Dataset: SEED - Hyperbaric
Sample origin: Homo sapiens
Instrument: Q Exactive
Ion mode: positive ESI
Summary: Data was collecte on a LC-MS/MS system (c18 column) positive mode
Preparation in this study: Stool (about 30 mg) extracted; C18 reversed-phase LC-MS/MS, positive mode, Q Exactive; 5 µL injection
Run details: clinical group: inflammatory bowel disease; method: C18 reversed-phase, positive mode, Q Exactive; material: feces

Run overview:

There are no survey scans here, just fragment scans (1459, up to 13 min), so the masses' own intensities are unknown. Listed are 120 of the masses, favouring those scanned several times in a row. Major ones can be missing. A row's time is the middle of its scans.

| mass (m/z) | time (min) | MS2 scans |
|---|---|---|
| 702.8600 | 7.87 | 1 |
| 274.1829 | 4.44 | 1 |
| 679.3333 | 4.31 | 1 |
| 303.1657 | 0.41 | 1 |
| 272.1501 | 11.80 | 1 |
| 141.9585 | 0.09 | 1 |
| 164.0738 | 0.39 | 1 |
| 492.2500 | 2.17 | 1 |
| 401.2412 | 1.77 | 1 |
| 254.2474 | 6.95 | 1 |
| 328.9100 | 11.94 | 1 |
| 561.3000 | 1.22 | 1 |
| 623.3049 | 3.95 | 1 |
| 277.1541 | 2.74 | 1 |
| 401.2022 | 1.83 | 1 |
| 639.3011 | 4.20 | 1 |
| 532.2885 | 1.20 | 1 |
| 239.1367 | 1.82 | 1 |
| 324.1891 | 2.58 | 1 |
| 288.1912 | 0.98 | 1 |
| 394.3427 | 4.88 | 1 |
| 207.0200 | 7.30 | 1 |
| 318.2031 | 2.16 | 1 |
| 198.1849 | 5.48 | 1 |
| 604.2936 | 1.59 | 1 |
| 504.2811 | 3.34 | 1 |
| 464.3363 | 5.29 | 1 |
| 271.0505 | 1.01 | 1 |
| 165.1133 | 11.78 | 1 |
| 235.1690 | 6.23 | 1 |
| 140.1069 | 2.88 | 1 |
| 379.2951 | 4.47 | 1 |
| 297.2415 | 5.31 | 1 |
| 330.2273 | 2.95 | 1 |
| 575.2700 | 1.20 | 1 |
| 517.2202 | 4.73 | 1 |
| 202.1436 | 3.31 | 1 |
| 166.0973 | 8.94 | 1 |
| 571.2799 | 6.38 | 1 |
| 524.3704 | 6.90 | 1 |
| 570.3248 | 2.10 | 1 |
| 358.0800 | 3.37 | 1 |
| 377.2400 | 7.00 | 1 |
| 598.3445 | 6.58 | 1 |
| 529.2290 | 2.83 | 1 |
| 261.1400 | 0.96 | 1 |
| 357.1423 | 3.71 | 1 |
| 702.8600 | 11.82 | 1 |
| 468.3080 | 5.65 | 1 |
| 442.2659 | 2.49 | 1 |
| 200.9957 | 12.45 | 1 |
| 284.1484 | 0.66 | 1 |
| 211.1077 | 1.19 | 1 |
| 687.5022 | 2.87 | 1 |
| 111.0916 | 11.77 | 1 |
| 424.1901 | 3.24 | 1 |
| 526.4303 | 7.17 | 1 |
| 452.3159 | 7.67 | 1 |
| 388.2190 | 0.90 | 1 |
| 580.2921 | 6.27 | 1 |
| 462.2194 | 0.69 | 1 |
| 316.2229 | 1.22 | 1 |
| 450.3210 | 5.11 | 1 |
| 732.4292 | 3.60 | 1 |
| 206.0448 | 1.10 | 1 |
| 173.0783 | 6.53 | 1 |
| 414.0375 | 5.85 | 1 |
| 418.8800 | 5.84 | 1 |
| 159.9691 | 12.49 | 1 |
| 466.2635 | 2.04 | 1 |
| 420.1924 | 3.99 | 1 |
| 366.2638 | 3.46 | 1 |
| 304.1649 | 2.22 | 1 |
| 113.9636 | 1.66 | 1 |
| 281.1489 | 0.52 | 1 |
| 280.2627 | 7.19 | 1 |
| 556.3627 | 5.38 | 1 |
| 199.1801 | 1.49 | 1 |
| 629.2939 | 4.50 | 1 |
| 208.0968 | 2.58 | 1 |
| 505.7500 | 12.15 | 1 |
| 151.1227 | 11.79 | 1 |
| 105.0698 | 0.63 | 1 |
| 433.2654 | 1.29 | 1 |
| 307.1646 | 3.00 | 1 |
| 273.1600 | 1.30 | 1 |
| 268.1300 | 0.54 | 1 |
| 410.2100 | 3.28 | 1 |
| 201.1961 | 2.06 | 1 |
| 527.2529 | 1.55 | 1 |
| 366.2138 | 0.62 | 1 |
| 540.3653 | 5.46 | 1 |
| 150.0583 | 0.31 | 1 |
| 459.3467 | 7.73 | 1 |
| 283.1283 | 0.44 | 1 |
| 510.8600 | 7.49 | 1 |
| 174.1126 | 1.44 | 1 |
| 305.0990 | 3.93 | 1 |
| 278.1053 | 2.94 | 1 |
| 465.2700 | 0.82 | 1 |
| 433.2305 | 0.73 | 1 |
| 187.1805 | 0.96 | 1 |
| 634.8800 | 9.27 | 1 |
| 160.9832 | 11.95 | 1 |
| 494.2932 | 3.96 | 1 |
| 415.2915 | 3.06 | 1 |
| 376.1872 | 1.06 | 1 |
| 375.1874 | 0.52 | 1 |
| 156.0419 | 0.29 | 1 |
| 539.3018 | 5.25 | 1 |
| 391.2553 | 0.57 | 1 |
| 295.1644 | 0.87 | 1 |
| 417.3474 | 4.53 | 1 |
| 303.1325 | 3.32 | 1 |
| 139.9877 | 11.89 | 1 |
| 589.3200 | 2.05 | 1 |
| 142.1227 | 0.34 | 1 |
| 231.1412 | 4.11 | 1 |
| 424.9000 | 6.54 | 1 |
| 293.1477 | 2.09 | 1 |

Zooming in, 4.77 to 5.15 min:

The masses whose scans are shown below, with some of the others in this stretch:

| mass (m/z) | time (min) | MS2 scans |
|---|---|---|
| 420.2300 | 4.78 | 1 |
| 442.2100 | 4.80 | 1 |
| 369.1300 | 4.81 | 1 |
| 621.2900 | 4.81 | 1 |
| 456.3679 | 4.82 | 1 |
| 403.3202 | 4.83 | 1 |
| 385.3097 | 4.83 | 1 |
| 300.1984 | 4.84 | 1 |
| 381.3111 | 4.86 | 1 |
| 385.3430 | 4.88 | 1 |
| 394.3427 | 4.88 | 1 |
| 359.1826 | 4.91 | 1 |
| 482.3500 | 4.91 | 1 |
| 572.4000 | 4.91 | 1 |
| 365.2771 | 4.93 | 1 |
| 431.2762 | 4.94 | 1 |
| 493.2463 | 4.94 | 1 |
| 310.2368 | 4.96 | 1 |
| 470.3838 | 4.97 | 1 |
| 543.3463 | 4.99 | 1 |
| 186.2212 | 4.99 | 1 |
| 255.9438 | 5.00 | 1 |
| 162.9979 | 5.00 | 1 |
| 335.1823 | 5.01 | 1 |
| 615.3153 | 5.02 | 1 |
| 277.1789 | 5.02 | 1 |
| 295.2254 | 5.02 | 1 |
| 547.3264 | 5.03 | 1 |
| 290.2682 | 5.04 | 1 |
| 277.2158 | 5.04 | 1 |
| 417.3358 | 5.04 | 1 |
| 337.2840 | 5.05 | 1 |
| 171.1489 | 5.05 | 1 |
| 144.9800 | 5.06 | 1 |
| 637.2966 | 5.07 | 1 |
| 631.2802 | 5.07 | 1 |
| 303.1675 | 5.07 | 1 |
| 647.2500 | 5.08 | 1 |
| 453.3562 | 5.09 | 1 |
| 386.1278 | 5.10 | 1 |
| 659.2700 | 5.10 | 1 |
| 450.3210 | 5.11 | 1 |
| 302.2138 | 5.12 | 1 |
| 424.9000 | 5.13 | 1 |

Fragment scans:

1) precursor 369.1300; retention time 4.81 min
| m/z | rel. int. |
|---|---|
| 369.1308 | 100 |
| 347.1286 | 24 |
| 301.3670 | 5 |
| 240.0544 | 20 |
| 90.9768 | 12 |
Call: Ion formula probably C19H22NaO6+.

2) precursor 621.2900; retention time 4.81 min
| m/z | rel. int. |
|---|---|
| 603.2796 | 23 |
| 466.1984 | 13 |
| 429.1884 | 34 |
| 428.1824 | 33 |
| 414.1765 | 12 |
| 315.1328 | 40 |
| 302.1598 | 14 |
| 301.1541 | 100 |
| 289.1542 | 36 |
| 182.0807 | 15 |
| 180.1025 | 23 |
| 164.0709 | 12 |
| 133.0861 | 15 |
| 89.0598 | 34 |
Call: C33H41N4O8+; most likely C33H40N4O8 as [M+H]+. No structure assigned.
Assigned peaks:
  603.2796 = C33H39N4O7+ (loss of H2O)
  466.1984 = C25H28N3O6+
  429.1884 = C22H27N3O6+•
  428.1824 = C22H26N3O6+
  315.1328 = C17H19N2O4+
  301.1541 = C17H21N2O3+
  289.1542 = C16H21N2O3+
  182.0807 = C9H12NO3+
  180.1025 = C10H14NO2+
  164.0709 = C9H10NO2+

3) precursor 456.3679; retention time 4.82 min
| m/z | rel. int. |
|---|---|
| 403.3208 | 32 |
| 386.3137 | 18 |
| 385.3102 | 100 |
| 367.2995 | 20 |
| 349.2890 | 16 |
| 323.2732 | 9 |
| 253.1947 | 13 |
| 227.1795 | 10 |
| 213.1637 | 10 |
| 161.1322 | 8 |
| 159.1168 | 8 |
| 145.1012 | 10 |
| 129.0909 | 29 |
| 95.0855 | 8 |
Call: [M+NH4]+ of C26H46O5; a weak lead is CC(O)C(O)CCC(C)C1CCC2C3C(O)CC4CC(O)CCC4(C)C3CC(O)C12C or something close to it. Class: Steroids and steroid derivatives.
Chance of each structure for C26H46O5 [M+NH4]+:
  CC(O)C(O)CCC(C)C1CCC2C3C(O)CC4CC(O)CCC4(C)C3CC(O)C12C: 0.22
  CC(CCC(O)CCO)C1CCC2C3C(O)CC4CC(O)CCC4(C)C3CC(O)C12C: 0.13
  none of these: 0.65
Assigned peaks:
  403.3208 = C26H43O3+ (loss of 2 H2O + NH3)
  385.3102 = C26H41O2+
  367.2995 = C26H39O+
  323.2732 = C24H35+
  227.1795 = C17H23+
  213.1637 = C16H21+
  161.1322 = C12H17+
  159.1168 = C12H15+
  145.1012 = C11H13+
  129.0909 = C7H13O2+
  95.0855 = C7H11+

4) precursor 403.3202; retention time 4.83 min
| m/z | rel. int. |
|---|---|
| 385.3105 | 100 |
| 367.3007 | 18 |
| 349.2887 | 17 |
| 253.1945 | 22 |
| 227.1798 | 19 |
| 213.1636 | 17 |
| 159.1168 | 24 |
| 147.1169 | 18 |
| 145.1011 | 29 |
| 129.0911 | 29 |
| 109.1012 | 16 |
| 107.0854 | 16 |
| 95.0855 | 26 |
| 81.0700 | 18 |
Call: Appears at about the same time as scan 3, and the two masses fit one molecule, C26H46O5, as [M+NH4]+ there and [M+H-2H2O]+ here. That would make the ion C26H43O3+.
Assigned peaks:
  385.3105 = C26H41O2+ (loss of H2O)
  367.3007 = C26H39O+ (loss of 2 H2O)
  349.2887 = C26H37+ (loss of 3 H2O)
  227.1798 = C17H23+
  213.1636 = C16H21+
  159.1168 = C12H15+
  147.1169 = C11H15+
  145.1011 = C11H13+
  129.0911 = C7H13O2+
  109.1012 = C8H13+
  107.0854 = C8H11+
  95.0855 = C7H11+
  81.0700 = C6H9+

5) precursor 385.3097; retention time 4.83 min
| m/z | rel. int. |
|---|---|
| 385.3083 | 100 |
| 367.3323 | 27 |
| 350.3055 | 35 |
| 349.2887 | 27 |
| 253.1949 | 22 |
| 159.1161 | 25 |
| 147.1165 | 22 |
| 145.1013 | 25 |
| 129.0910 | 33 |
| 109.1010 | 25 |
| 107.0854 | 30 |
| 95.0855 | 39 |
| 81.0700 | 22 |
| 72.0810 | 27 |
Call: Composition C26H41O2+; not identified further. Class: Steroids and steroid derivatives.
Assigned peaks:
  385.3083 = C26H41O2+ (precursor)
  349.2887 = C26H37+ (loss of 2 H2O)
  253.1949 = C19H25+
  159.1161 = C12H15+
  147.1165 = C11H15+
  145.1013 = C11H13+
  129.0910 = C7H13O2+
  109.1010 = C8H13+
  107.0854 = C8H11+
  95.0855 = C7H11+
  81.0700 = C6H9+

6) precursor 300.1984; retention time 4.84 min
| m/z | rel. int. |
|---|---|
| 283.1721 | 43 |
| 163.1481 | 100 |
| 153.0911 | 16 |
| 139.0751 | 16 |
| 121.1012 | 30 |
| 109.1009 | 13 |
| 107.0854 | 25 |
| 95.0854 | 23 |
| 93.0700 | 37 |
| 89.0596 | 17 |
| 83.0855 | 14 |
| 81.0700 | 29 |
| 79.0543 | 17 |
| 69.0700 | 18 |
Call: Composition C16H30NO2S+; not identified further.
Assigned peaks:
  283.1721 = C16H27O2S+ (loss of NH3)
  163.1481 = C12H19+
  153.0911 = C9H13O2+
  139.0751 = C8H11O2+
  121.1012 = C9H13+
  109.1009 = C8H13+
  107.0854 = C8H11+
  95.0854 = C7H11+
  93.0700 = C7H9+
  83.0855 = C6H11+
  81.0700 = C6H9+
  79.0543 = C6H7+
  69.0700 = C5H9+

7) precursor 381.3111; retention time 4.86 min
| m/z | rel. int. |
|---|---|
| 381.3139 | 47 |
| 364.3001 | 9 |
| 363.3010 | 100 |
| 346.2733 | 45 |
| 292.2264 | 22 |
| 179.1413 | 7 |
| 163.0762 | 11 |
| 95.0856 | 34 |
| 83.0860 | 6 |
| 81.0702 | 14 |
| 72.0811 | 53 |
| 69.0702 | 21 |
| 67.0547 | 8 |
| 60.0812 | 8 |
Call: C22H41N2O3+; most likely C22H40N2O3 as [M+H]+. No structure assigned.
Assigned peaks:
  381.3139 = C22H41N2O3+ (precursor)
  363.3010 = C22H39N2O2+ (loss of H2O)
  346.2733 = C22H36NO2+ (loss of H2O + NH3)
  292.2264 = C18H30NO2+ (loss of C4H11NO)
  163.0762 = C10H11O2+
  95.0856 = C7H11+
  83.0860 = C6H11+
  81.0702 = C6H9+
  72.0811 = C4H10N+
  69.0702 = C5H9+
  67.0547 = C5H7+
  60.0812 = C3H10N+

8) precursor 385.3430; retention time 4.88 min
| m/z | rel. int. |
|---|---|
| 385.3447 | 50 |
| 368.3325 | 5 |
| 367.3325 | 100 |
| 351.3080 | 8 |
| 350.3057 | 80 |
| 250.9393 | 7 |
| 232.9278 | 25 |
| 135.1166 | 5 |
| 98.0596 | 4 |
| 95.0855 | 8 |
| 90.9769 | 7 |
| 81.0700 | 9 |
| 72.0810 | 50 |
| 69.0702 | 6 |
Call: C22H45N2O3+; most likely C22H44N2O3 as [M+H]+. No structure assigned.
Assigned peaks:
  385.3447 = C22H45N2O3+ (precursor)
  367.3325 = C22H43N2O2+ (loss of H2O)
  350.3057 = C22H40NO2+ (loss of H2O + NH3)
  135.1166 = C10H15+
  98.0596 = C5H8NO+
  95.0855 = C7H11+
  81.0700 = C6H9+
  72.0810 = C4H10N+
  69.0702 = C5H9+

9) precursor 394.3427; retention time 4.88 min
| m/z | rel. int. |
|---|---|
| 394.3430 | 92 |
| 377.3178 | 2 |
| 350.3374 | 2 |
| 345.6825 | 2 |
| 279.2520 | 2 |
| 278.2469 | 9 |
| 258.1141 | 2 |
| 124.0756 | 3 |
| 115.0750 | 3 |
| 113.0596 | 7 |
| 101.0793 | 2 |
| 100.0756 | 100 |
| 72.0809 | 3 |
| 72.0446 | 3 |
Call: C23H44N3O2+; most likely C23H43N3O2 as [M+H]+. No structure assigned.
Chance of each structure for C23H43N3O2 [M+H]+:
  CCCCCC=CCC=CCCCC(=O)NCCCCNCCCNC(C)=O (in silico): 0.15
  none of these: 0.85
Assigned peaks:
  394.3430 = C23H44N3O2+ (precursor)
  278.2469 = C18H32NO+
  113.0596 = C6H9O2+
  100.0756 = C5H10NO+

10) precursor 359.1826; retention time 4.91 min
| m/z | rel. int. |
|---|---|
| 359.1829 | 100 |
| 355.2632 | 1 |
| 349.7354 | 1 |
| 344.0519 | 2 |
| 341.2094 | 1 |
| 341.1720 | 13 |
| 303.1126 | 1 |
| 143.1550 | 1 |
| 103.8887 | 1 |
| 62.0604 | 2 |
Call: Ion formula probably C19H28NaO5+. This scan alone may not settle the call.
Assigned peaks:
  359.1829 = C19H28NaO5+ (precursor)
  341.1720 = C19H26NaO4+ (loss of H2O)

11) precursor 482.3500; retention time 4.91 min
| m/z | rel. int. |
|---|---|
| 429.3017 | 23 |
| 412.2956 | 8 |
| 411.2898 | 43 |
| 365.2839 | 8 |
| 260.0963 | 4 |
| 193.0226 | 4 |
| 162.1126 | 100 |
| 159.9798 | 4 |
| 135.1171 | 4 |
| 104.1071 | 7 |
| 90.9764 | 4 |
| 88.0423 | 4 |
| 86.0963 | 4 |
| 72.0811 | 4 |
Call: Small ions: 162.1126 C7H16NO3+, 104.1071 C5H14NO+. No formula scored well. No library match.

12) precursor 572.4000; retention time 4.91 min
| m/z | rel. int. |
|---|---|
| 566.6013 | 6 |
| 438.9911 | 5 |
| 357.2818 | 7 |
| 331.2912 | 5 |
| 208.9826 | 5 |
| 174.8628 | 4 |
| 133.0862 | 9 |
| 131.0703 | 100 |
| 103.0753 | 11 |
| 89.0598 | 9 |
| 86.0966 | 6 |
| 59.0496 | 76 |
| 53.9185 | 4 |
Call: C27H58NO11+; most likely C27H54O11 as [M+NH4]+. No structure assigned.
Chance of each structure for C27H54O11 [M+NH4]+:
  CC(O)COC(C)COC(C)COC(C)COC(C)COC(C)COC(C)COC(C)COC(C)C(=O)O (in silico): 0.10
  CC(O)COC(C)COC(C)COC(C)C(=O)OC(C)COC(C)COC(C)COC(C)COC(C)CO: 0.08
  CC(O)COC(C)COC(C)COC(C)COC(C)COC(C)COC(C)COC(C)COCCC(=O)O: 0.07
  none of these: 0.75
Assigned peaks:
  133.0862 = C6H13O3+
  131.0703 = C6H11O3+
  103.0753 = C5H11O2+
  89.0598 = C4H9O2+
  59.0496 = C3H7O+

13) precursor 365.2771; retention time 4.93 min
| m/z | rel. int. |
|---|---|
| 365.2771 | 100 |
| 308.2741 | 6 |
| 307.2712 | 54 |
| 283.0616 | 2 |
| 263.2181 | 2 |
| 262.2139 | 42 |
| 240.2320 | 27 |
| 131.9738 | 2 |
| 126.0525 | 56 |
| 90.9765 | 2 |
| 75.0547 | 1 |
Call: Lauramidopropyl betaine, CCCCCCCCCCCC(=O)NCCC[N+](C)(C)CC(=O)[O-] or a close isomer (C19H38N2O3, [M+Na]+). Class: Carboxylic acids and derivatives.
Assigned peaks:
  365.2771 = C19H38N2NaO3+ (precursor)
  307.2712 = C17H36N2NaO+ (loss of C2H2O2)
  262.2139 = C15H29NNaO+
  240.2320 = C15H30NO+
  126.0525 = C4H9NNaO2+

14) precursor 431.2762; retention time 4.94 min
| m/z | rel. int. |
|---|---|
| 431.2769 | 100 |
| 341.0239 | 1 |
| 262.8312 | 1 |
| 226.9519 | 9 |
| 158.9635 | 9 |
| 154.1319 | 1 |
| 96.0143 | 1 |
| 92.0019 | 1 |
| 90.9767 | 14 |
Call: Composition C24H40NaO5+; not identified further. This ion alone may not settle the call.

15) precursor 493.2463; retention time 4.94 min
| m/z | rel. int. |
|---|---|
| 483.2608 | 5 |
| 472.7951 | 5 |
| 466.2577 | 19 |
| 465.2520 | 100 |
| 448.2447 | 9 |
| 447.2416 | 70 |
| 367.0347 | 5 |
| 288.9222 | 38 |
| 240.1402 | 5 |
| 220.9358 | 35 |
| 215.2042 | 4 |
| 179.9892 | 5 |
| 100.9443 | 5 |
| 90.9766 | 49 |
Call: Neutral losses: CO to 465.2520, CH2O2 to 447.2416. No formula scored well. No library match.

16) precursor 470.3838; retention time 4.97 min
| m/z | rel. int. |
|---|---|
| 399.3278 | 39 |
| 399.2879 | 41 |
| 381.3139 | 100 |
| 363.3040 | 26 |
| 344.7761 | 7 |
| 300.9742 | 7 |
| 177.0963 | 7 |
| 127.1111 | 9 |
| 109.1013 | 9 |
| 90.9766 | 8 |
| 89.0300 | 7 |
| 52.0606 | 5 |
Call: C27H52NO5+; most likely C27H48O5 as [M+NH4]+. No structure assigned.

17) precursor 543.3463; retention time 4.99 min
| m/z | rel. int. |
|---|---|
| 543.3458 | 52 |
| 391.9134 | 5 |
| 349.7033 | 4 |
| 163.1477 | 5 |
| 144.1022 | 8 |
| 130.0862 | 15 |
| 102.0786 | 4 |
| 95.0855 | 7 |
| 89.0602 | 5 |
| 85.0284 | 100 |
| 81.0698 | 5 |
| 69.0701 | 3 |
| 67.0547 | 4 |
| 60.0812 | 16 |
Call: Small ions: 144.1022 C7H14NO2+, 130.0862 C6H12NO2+, 95.0855 C7H11+, 85.0284 C4H5O2+, 60.0812 C3H10N+. Often a marker: 85.0284 (the acylcarnitine marker); isomers are possible. Candidate ion formulas, none certain: C28H51N2O6S+ 0.23. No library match.

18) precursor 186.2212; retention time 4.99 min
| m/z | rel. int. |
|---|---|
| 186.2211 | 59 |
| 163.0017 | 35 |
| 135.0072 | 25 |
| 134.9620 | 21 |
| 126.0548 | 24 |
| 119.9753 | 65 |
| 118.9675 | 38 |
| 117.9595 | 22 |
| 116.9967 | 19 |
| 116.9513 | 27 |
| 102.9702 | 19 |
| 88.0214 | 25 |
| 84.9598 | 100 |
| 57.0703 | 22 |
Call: Composition C12H28N+; not identified further. Much of the strong signal is not assigned to this ion.

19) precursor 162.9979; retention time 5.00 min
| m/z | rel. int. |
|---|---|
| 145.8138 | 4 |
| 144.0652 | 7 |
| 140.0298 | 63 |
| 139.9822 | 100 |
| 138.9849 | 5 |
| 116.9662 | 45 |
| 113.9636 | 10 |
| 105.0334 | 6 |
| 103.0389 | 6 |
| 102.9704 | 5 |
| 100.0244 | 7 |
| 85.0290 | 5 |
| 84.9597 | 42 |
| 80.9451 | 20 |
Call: Reads as inorganic or metal-containing ion.

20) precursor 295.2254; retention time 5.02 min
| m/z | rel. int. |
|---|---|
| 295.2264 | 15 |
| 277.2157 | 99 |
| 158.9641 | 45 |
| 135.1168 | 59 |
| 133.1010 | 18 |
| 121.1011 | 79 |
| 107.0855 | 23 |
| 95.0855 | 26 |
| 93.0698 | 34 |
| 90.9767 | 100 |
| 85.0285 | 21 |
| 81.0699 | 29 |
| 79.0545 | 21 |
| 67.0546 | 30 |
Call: Composition C18H31O3+; not identified further.
Assigned peaks:
  295.2264 = C18H31O3+ (precursor)
  277.2157 = C18H29O2+ (loss of H2O)
  135.1168 = C10H15+
  133.1010 = C10H13+
  121.1011 = C9H13+
  107.0855 = C8H11+
  95.0855 = C7H11+
  93.0698 = C7H9+
  85.0285 = C4H5O2+
  81.0699 = C6H9+
  79.0545 = C6H7+
  67.0546 = C5H7+

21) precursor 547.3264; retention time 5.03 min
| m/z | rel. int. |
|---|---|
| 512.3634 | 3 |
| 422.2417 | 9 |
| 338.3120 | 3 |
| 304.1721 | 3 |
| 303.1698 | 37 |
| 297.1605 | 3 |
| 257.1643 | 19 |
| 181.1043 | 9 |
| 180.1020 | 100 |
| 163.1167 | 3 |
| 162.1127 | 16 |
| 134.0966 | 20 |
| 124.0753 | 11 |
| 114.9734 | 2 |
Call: Ion formula probably C32H43N4O4+.
Assigned peaks:
  303.1698 = C17H23N2O3+
  257.1643 = C16H21N2O+
  180.1020 = C10H14NO2+
  162.1127 = C7H16NO3+
  134.0966 = C9H12N+
  124.0753 = C7H10NO+

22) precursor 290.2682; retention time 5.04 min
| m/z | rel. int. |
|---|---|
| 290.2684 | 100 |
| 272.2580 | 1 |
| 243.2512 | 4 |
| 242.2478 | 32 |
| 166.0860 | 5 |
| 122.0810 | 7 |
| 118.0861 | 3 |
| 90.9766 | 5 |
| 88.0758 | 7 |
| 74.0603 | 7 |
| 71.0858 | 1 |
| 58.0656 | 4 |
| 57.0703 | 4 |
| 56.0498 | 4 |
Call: C16H36NO3+; most likely C16H35NO3 as [M+H]+. No structure assigned. Class: Organonitrogen compounds.
Chance of each structure for C16H35NO3 [M+H]+:
  N,N-bis(2-hydroxyethyl)dodecan-1-amine oxide, CCCCCCCCCCCC[N+]([O-])(CCO)CCO: 0.49
  none of these: 0.51
Assigned peaks:
  290.2684 = C16H36NO3+ (precursor)
  242.2478 = C15H32NO+ (loss of CH4O2)
  122.0810 = C4H12NO3+
  118.0861 = C5H12NO2+
  88.0758 = C4H10NO+
  74.0603 = C3H8NO+
  58.0656 = C3H8N+
  57.0703 = C4H9+
  56.0498 = C3H6N+

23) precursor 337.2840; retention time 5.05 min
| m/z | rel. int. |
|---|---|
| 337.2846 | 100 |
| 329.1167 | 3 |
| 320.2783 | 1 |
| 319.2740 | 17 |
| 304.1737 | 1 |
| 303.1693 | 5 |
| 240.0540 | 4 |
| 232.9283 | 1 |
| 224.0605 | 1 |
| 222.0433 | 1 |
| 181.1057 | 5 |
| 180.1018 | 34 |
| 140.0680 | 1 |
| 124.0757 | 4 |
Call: Ion formula probably C20H37N2O2+.
Assigned peaks:
  337.2846 = C20H37N2O2+ (precursor)
  319.2740 = C20H35N2O+ (loss of H2O)
  180.1018 = C10H14NO2+
  124.0757 = C7H10NO+

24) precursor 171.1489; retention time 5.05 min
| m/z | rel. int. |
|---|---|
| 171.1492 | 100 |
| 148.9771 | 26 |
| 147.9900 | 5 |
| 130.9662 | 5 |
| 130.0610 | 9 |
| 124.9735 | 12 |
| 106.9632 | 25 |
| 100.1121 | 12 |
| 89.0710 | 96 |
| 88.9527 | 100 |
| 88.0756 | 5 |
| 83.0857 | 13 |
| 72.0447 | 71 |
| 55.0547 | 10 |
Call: C9H19N2O+; most likely C9H18N2O as [M+H]+. No structure assigned.
Chance of each structure for C9H18N2O [M+H]+:
  3-Cyclohexyl-1,1-dimethylurea, CN(C)C(=O)NC1CCCCC1: 0.32
  1-Cyclohexyl-3-ethylurea, CCNC(=O)NC1CCCCC1: 0.04
  none of these: 0.64
Assigned peaks:
  171.1492 = C9H19N2O+ (precursor)
  100.1121 = C6H14N+ (loss of C3H5NO)
  89.0710 = C3H9N2O+ (loss of C6H10)
  88.0756 = C4H10NO+ (loss of C5H9N)
  83.0857 = C6H11+ (loss of C3H8N2O)
  72.0447 = C3H6NO+ (loss of C6H13N)
  55.0547 = C4H7+

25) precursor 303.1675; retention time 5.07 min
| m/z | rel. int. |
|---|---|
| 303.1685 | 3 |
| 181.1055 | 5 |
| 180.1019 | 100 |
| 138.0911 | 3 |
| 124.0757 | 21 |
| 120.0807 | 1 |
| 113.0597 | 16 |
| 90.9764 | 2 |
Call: Small ions: 124.0757 C7H10NO+, 113.0597 C6H9O2+. Candidate ion formulas, none certain: C10H28N2O6P+ 0.09. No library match.

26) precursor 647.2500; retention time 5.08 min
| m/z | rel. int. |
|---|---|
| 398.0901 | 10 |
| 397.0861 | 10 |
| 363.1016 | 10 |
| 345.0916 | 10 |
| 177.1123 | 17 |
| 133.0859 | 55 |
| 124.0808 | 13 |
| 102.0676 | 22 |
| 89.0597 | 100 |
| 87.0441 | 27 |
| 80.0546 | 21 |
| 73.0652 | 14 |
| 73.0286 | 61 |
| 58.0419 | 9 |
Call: Candidate ion formulas, none certain: C24H43N2O18+ 0.66. Top candidate: [M+H]+ of C24H42N2O18. Assuming C24H43N2O18+: assigned ions: 345.0916 C13H17N2O9+, 177.1123 C8H17O4+, 133.0859 C6H13O3+, 89.0597 C4H9O2+, 87.0441 C4H7O2+, 73.0652 C4H9O+, 73.0286 C3H5O2+. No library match.

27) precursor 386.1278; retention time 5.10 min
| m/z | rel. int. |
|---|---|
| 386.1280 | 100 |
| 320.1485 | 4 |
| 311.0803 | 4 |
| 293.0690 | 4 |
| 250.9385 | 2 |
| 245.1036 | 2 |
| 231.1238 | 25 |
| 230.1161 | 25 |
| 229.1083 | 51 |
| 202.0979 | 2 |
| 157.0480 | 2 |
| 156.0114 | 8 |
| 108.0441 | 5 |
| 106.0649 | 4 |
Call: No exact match. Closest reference: Sulfapyrazole, Cc1cc(NS(=O)(=O)c2ccc(N)cc2)n(-c2ccccc2)n1 ([M+H]+ 329.1067), shifted by +57.0215 (+C2H3NO). Likely C18H19N5O3S, observed as [M+H]+. Treat the relationship as a lead only.
Assigned peaks:
  386.1280 = C18H20N5O3S+ (precursor)
  231.1238 = C12H15N4O+
  230.1161 = C12H14N4O+•
  229.1083 = C12H13N4O+
  202.0979 = C11H12N3O+
  156.0114 = C6H6NO2S+
  108.0441 = C6H6NO+
  106.0649 = C7H8N+

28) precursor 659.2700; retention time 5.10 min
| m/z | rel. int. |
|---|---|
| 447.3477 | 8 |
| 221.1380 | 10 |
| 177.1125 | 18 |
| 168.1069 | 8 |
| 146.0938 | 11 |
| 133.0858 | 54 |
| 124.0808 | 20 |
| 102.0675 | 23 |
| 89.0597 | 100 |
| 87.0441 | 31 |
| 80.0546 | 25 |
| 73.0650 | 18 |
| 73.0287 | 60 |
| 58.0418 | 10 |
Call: Small ions: 133.0858 C6H13O3+, 89.0597 C4H9O2+, 87.0441 C4H7O2+, 73.0650 C4H9O+, 73.0287 C3H5O2+. Often a marker: 133.0858 (polyethylene glycol unit), 89.0597 (polyethylene glycol unit); isomers are possible. No formula scored well. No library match.

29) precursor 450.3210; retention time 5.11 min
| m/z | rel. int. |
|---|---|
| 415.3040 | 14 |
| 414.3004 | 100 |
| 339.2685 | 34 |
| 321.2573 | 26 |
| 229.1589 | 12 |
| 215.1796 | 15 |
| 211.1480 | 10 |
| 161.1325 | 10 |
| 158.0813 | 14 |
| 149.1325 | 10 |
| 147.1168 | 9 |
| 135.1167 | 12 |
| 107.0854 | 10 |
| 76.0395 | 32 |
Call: Glycoursodeoxycholic acid, CC(CCC(=O)NCC(=O)O)C1CCC2C3C(O)CC4CC(O)CCC4(C)C3CCC12C or a close isomer (C26H43NO5, [M+H]+). Class: Steroids and steroid derivatives.
Assigned peaks:
  414.3004 = C26H40NO3+ (loss of 2 H2O)
  339.2685 = C24H35O+
  321.2573 = C24H33+
  229.1589 = C16H21O+
  215.1796 = C16H23+
  211.1480 = C16H19+
  161.1325 = C12H17+
  158.0813 = C7H12NO3+
  149.1325 = C11H17+
  147.1168 = C11H15+
  135.1167 = C10H15+
  107.0854 = C8H11+
  76.0395 = C2H6NO2+

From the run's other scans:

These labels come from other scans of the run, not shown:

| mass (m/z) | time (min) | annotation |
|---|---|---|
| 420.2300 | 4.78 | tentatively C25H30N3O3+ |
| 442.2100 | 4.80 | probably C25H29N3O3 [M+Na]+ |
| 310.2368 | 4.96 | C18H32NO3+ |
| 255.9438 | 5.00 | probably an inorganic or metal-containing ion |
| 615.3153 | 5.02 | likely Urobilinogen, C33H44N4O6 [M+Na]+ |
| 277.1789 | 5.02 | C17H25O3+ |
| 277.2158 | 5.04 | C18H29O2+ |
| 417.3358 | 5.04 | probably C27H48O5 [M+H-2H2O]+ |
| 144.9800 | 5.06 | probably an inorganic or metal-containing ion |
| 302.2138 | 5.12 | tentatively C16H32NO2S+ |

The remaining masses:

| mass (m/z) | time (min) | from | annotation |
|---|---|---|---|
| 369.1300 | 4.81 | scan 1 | tentatively C19H22NaO6+ |
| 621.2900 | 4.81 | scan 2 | probably C33H40N4O8 [M+H]+ |
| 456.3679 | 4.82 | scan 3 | tentatively CC(O)C(O)CCC(C)C1CCC2C3C(O)CC4CC(O)CCC4(C)C3CC(O)C12C or an isomer, C26H46O5 [M+NH4]+ |
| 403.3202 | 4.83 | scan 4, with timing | probably [M+H-2H2O]+ of the molecule that gives 456.3679 (C26H46O5) |
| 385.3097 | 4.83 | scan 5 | C26H41O2+ |
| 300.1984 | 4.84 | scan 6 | C16H30NO2S+ |
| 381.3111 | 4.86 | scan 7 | probably C22H40N2O3 [M+H]+ |
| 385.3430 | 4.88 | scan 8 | probably C22H44N2O3 [M+H]+ |
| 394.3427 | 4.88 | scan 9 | probably C23H43N3O2 [M+H]+ |
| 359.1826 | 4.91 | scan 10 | tentatively C19H28NaO5+ |
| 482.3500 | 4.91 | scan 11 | not assigned |
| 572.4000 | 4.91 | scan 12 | probably C27H54O11 [M+NH4]+ |
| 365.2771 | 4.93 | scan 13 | Lauramidopropyl betaine or an isomer, C19H38N2O3 [M+Na]+, usually a lab contaminant |
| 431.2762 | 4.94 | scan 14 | probably C24H40NaO5+ |
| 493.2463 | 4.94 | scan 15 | not assigned |
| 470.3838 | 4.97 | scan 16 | probably C27H48O5 [M+NH4]+ |
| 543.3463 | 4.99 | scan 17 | not assigned |
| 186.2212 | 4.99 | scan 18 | probably C12H28N+ (the spectrum may be mixed) |
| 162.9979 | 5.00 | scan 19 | probably an inorganic or metal-containing ion |
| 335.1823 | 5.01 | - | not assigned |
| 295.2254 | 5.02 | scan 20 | C18H31O3+ |
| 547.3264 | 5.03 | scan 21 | tentatively C32H43N4O4+ |
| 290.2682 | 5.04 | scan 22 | probably C16H35NO3 [M+H]+ |
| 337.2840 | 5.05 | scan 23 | tentatively C20H37N2O2+ |
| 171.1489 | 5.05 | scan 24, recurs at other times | probably C9H18N2O [M+H]+ (perhaps background, or a peak's tail) |
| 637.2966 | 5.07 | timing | probably [M+2Na-H]+ of the molecule that gives 615.3153 (likely Urobilinogen) |
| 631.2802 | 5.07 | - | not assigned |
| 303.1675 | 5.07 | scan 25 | not assigned |
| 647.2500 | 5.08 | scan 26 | not assigned |
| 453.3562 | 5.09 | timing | probably [M+H]+ of the molecule that gives 417.3358 (C27H48O5) |
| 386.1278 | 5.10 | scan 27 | probably C18H19N5O3S [M+H]+ |
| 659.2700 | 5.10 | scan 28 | not assigned |
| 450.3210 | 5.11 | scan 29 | Glycoursodeoxycholic acid or an isomer, C26H43NO5 [M+H]+ |
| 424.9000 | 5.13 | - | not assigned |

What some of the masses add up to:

- At 4.82 min, 2 masses probably come from one molecule, tentatively CC(O)C(O)CCC(C)C1CCC2C3C(O)CC4CC(O)CCC4(C)C3CC(O)C12C or an isomer (C26H46O5): 456.3679 [M+NH4]+ and 403.3202 [M+H-2H2O]+.
- At 5.02 min, 2 masses probably come from one molecule, likely Urobilinogen (C33H44N4O6): 615.3153 [M+Na]+ and 637.2966 [M+2Na-H]+.
- At 5.04 min, 2 masses probably come from one molecule, C27H48O5: 417.3358 [M+H-2H2O]+ and 453.3562 [M+H]+.